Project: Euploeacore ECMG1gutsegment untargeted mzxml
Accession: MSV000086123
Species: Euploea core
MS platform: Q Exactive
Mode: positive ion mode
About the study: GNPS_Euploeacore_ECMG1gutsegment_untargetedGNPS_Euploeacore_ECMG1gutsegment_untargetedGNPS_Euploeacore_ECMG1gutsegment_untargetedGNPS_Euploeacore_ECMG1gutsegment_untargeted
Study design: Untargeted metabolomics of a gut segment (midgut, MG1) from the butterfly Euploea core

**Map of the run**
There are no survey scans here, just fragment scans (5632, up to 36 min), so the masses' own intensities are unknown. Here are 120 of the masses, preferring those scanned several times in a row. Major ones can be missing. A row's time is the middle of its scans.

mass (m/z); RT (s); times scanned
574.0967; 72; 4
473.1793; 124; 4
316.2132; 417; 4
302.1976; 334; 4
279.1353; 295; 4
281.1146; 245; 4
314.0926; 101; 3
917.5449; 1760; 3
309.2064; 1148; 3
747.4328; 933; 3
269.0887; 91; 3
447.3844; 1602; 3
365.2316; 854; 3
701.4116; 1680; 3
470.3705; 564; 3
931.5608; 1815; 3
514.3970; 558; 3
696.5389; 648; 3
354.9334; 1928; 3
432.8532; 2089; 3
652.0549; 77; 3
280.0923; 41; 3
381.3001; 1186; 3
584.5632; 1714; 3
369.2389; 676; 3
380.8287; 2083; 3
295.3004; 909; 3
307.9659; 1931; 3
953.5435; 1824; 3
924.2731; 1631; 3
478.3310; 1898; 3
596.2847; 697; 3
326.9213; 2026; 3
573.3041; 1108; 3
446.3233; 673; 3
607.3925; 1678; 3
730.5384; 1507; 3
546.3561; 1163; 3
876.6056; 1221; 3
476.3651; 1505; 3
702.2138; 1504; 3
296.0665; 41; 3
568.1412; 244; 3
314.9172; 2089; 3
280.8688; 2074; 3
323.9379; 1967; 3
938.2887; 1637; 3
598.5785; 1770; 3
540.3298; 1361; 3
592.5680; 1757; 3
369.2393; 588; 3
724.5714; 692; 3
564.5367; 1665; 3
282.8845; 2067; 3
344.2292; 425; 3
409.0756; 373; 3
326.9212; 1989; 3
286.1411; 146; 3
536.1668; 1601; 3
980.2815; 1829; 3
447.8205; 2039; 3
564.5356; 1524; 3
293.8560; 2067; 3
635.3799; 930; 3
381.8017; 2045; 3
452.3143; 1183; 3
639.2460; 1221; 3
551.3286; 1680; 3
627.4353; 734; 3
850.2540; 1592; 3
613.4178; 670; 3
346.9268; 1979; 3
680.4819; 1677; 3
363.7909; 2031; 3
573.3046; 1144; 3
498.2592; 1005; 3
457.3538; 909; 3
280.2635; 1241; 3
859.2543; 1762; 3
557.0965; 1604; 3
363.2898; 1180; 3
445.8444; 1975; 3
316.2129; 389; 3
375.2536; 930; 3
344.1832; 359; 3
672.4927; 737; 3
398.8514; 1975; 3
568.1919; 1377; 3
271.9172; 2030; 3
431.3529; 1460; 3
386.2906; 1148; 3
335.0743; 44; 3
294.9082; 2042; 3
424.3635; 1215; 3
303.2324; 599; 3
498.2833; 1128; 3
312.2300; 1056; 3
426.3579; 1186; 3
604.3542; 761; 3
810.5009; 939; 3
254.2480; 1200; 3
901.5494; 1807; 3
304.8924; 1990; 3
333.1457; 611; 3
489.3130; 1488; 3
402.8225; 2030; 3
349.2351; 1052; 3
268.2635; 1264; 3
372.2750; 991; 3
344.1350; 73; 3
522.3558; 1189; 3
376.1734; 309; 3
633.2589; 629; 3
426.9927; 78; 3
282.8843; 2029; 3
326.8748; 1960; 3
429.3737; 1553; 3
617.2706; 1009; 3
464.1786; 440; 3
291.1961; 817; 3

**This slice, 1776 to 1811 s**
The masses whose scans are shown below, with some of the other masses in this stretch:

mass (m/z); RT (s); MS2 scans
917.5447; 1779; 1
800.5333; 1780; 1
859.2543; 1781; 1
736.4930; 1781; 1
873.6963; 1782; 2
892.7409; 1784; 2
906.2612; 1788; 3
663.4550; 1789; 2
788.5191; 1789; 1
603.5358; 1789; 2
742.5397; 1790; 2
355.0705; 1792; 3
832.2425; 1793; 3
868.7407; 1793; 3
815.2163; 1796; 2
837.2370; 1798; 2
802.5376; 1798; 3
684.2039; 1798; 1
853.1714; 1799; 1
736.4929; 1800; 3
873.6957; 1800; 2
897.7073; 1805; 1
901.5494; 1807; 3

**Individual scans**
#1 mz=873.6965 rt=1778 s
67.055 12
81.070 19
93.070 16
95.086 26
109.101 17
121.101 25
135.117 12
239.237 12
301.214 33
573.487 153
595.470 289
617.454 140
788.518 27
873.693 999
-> Likely formula C55H94O6 ([M+Na]+, ion C55H94NaO6+). Confidence 0.97. Class: Glycerolipids.

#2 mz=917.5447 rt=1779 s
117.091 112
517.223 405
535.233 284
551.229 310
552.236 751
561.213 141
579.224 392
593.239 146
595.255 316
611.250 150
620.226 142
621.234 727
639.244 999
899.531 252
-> Precursor loses H2O to 899.531. By mass alone: 117.091 C6H13O2+. Formula: undetermined. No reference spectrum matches.

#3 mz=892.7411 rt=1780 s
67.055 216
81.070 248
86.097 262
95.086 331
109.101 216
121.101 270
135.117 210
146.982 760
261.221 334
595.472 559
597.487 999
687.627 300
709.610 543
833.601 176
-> Composition C57H98NO6+; not identified further. Confidence 1.00. Class: Glycerolipids.

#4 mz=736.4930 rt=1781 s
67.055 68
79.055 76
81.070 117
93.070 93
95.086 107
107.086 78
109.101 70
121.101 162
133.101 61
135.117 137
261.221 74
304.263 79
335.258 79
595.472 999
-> Lipid: PE 36:6 (C41H70NO8P, [M+H]+).

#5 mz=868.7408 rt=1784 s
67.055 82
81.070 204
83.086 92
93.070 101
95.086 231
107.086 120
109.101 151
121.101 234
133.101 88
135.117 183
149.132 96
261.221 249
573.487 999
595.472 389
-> Level 3: TG 52:6 | C55H94O6 | [M+NH4]+. Only the total of carbons and double bonds is known.

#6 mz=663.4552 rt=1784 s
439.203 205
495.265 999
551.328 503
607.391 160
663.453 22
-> Neutral formula C42H63O4P ([M+H]+); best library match Tris(2,4-di-tert-butylphenyl)phosphate, SMILES CC(C)(C)c1ccc(OP(=O)(Oc2ccc(C(C)(C)C)cc2C(C)(C)C)Oc2ccc(C(C)(C)C)cc2C(C)(C)C)c(C(C)(C)C)c1. (Organic acids and derivatives / Organic phosphoric acids and derivatives)

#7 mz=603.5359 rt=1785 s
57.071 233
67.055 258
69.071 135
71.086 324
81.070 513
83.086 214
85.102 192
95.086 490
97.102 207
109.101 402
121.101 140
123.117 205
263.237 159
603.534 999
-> Composition C39H71O4+; not identified further. Confidence 0.99. Class: Glycerolipids.

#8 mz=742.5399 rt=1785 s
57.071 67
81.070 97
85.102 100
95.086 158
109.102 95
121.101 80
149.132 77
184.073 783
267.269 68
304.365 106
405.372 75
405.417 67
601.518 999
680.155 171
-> Composition C41H77NO8P+; not identified further. Confidence 0.99. Class: Glycerophospholipids.

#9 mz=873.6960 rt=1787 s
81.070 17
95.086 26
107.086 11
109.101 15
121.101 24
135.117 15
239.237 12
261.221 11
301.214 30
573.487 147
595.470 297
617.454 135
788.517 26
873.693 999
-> Likely formula C55H94O6 ([M+Na]+, ion C55H94NaO6+). Confidence 0.97. Class: Glycerolipids.

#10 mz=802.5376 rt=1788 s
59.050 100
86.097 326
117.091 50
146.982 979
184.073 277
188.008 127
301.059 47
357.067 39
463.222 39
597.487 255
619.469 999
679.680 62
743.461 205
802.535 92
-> Likely formula C44H78NO8P ([M+Na]+, ion C44H78NNaO8P+). Confidence 0.93. Class: Glycerophospholipids.

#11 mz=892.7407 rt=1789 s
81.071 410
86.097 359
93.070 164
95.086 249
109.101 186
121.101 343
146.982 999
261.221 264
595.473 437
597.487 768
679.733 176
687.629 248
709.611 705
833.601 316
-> Composition C57H98NO6+; not identified further. Confidence 1.00. Class: Glycerolipids.

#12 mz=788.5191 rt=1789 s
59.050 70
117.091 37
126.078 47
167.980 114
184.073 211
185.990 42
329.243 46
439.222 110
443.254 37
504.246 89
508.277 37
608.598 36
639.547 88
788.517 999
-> Tentative composition C43H76NNaO8P+. Confidence 0.56.

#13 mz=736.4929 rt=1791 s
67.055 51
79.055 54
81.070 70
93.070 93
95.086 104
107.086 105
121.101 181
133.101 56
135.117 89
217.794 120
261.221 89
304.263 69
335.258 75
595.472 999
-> Fragments are those of a phosphatidylethanolamine. Mass fits PE 36:6, C41H70NO8P, as [M+H]+.

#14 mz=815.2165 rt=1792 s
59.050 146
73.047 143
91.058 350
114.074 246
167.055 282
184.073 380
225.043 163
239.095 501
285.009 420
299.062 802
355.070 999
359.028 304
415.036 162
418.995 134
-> Reads as siloxane background ion. Confidence 0.95.

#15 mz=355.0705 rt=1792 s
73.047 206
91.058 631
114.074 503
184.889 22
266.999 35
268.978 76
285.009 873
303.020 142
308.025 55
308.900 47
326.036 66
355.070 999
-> Reads as siloxane background ion. Confidence 0.95.

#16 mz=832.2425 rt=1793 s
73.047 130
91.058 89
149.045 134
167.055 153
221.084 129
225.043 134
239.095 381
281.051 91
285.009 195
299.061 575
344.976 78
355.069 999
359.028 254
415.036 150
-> Reads as siloxane background ion. Confidence 0.95.

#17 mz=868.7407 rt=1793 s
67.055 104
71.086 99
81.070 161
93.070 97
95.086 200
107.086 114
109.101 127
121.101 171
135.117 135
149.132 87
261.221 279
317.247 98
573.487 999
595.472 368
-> Lipid: TG 52:6 (C55H94O6, [M+NH4]+).

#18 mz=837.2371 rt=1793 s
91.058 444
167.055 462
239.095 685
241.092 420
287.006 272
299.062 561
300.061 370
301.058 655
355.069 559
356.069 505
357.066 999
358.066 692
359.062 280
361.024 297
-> Formula: undetermined. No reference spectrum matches.

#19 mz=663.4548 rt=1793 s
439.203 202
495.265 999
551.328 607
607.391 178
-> [M+H]+ of Tris(2,4-di-tert-butylphenyl)phosphate (C42H63O4P); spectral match. CC(C)(C)c1ccc(OP(=O)(Oc2ccc(C(C)(C)C)cc2C(C)(C)C)Oc2ccc(C(C)(C)C)cc2C(C)(C)C)c(C(C)(C)C)c1. (Organic phosphoric acids and derivatives)

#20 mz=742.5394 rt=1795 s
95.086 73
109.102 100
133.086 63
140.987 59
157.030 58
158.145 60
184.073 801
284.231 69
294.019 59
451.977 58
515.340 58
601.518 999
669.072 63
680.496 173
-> Composition C41H77NO8P+; not identified further. Confidence 1.00. Class: Glycerophospholipids.

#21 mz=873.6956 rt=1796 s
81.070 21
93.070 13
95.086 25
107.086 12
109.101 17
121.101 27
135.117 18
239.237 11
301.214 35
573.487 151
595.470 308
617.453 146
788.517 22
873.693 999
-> Likely formula C55H94O6 ([M+Na]+, ion C55H94NaO6+). Confidence 0.97. Class: Glycerolipids.

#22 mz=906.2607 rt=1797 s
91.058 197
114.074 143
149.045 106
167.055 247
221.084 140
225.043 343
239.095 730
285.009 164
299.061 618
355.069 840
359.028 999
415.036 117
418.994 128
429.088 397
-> Reads as siloxane background ion. Confidence 0.95.

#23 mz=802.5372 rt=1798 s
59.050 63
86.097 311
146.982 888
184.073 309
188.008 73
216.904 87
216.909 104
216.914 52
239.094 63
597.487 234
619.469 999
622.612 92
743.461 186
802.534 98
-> Likely formula C44H78NO8P ([M+Na]+, ion C44H78NNaO8P+). Confidence 0.92. Class: Glycerophospholipids.

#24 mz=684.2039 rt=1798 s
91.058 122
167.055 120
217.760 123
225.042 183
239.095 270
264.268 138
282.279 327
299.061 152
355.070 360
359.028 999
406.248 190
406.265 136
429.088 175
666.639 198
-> Formula: undetermined. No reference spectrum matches.

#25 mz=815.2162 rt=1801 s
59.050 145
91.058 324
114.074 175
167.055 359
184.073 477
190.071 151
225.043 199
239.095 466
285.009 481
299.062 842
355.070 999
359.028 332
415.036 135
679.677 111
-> Reads as siloxane background ion. Confidence 0.95.

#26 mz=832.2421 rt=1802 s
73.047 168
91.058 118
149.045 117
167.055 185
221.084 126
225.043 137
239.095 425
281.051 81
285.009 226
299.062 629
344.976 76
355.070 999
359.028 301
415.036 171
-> Reads as siloxane background ion. Confidence 0.95.

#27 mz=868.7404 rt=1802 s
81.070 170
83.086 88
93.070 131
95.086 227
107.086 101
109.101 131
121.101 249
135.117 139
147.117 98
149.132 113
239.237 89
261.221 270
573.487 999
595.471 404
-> triacylglycerol; TG 52:6; C55H94O6; [M+NH4]+.

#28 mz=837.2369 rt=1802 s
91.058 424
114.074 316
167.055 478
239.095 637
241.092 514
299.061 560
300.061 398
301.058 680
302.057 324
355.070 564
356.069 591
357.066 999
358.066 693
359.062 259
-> Formula: undetermined. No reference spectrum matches.

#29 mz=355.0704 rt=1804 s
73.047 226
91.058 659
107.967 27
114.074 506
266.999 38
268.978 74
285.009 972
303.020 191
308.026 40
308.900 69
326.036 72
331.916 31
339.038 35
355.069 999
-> Reads as siloxane background ion. Confidence 0.95.

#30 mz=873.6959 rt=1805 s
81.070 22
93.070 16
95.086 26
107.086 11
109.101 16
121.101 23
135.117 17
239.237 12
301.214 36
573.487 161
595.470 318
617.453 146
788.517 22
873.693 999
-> Likely formula C55H94O6 ([M+Na]+, ion C55H94NaO6+). Confidence 0.97. Class: Glycerolipids.

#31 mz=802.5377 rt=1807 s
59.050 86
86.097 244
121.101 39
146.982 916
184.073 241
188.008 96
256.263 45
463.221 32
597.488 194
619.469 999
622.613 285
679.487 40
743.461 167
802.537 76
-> Likely formula C44H78NO8P ([M+Na]+, ion C44H78NNaO8P+). Confidence 0.93. Class: Glycerophospholipids.

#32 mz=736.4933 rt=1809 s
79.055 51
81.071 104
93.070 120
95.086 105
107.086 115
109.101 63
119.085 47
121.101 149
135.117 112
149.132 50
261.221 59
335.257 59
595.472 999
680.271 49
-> Lipid: PE 36:6 (C41H70NO8P, [M+H]+).

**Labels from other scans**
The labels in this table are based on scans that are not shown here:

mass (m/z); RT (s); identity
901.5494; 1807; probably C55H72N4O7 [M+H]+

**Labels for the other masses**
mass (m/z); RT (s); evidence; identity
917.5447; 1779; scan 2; unlabelled
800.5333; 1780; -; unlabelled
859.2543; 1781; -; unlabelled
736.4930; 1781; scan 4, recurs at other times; PE 36:6, C41H70NO8P [M+H]+ (perhaps background, or a peak's tail)
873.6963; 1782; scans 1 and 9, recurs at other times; probably C55H94O6 [M+Na]+ (perhaps background, or a peak's tail)
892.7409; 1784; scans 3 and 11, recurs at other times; C57H98NO6+ (perhaps background, or a peak's tail)
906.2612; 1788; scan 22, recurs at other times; probably a siloxane background ion (perhaps background, or a peak's tail)
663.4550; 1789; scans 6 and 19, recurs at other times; putatively Tris(2,4-di-tert-butylphenyl)phosphate, C42H63O4P [M+H]+, usually a lab contaminant (perhaps background, or a peak's tail)
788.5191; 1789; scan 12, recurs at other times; tentatively C43H76NNaO8P+ (perhaps background, or a peak's tail)
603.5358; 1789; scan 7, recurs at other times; C39H71O4+ (perhaps background, or a peak's tail)
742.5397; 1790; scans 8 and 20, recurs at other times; C41H77NO8P+ (perhaps background, or a peak's tail)
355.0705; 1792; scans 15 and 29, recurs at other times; probably a siloxane background ion (perhaps background, or a peak's tail)
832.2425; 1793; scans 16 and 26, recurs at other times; probably a siloxane background ion (perhaps background, or a peak's tail)
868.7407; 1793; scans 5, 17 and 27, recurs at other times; TG 52:6, C55H94O6 [M+NH4]+ (perhaps background, or a peak's tail)
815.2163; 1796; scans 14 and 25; probably a siloxane background ion
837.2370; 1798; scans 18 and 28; unlabelled
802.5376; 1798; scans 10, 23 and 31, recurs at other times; probably C44H78NO8P [M+Na]+ (perhaps background, or a peak's tail)
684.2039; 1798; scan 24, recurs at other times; unlabelled (perhaps background, or a peak's tail)
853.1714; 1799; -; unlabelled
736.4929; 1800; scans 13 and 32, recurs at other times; PE 36:6, C41H70NO8P [M+H]+ (perhaps background, or a peak's tail)
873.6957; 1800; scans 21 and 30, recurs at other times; probably C55H94O6 [M+Na]+ (perhaps background, or a peak's tail)
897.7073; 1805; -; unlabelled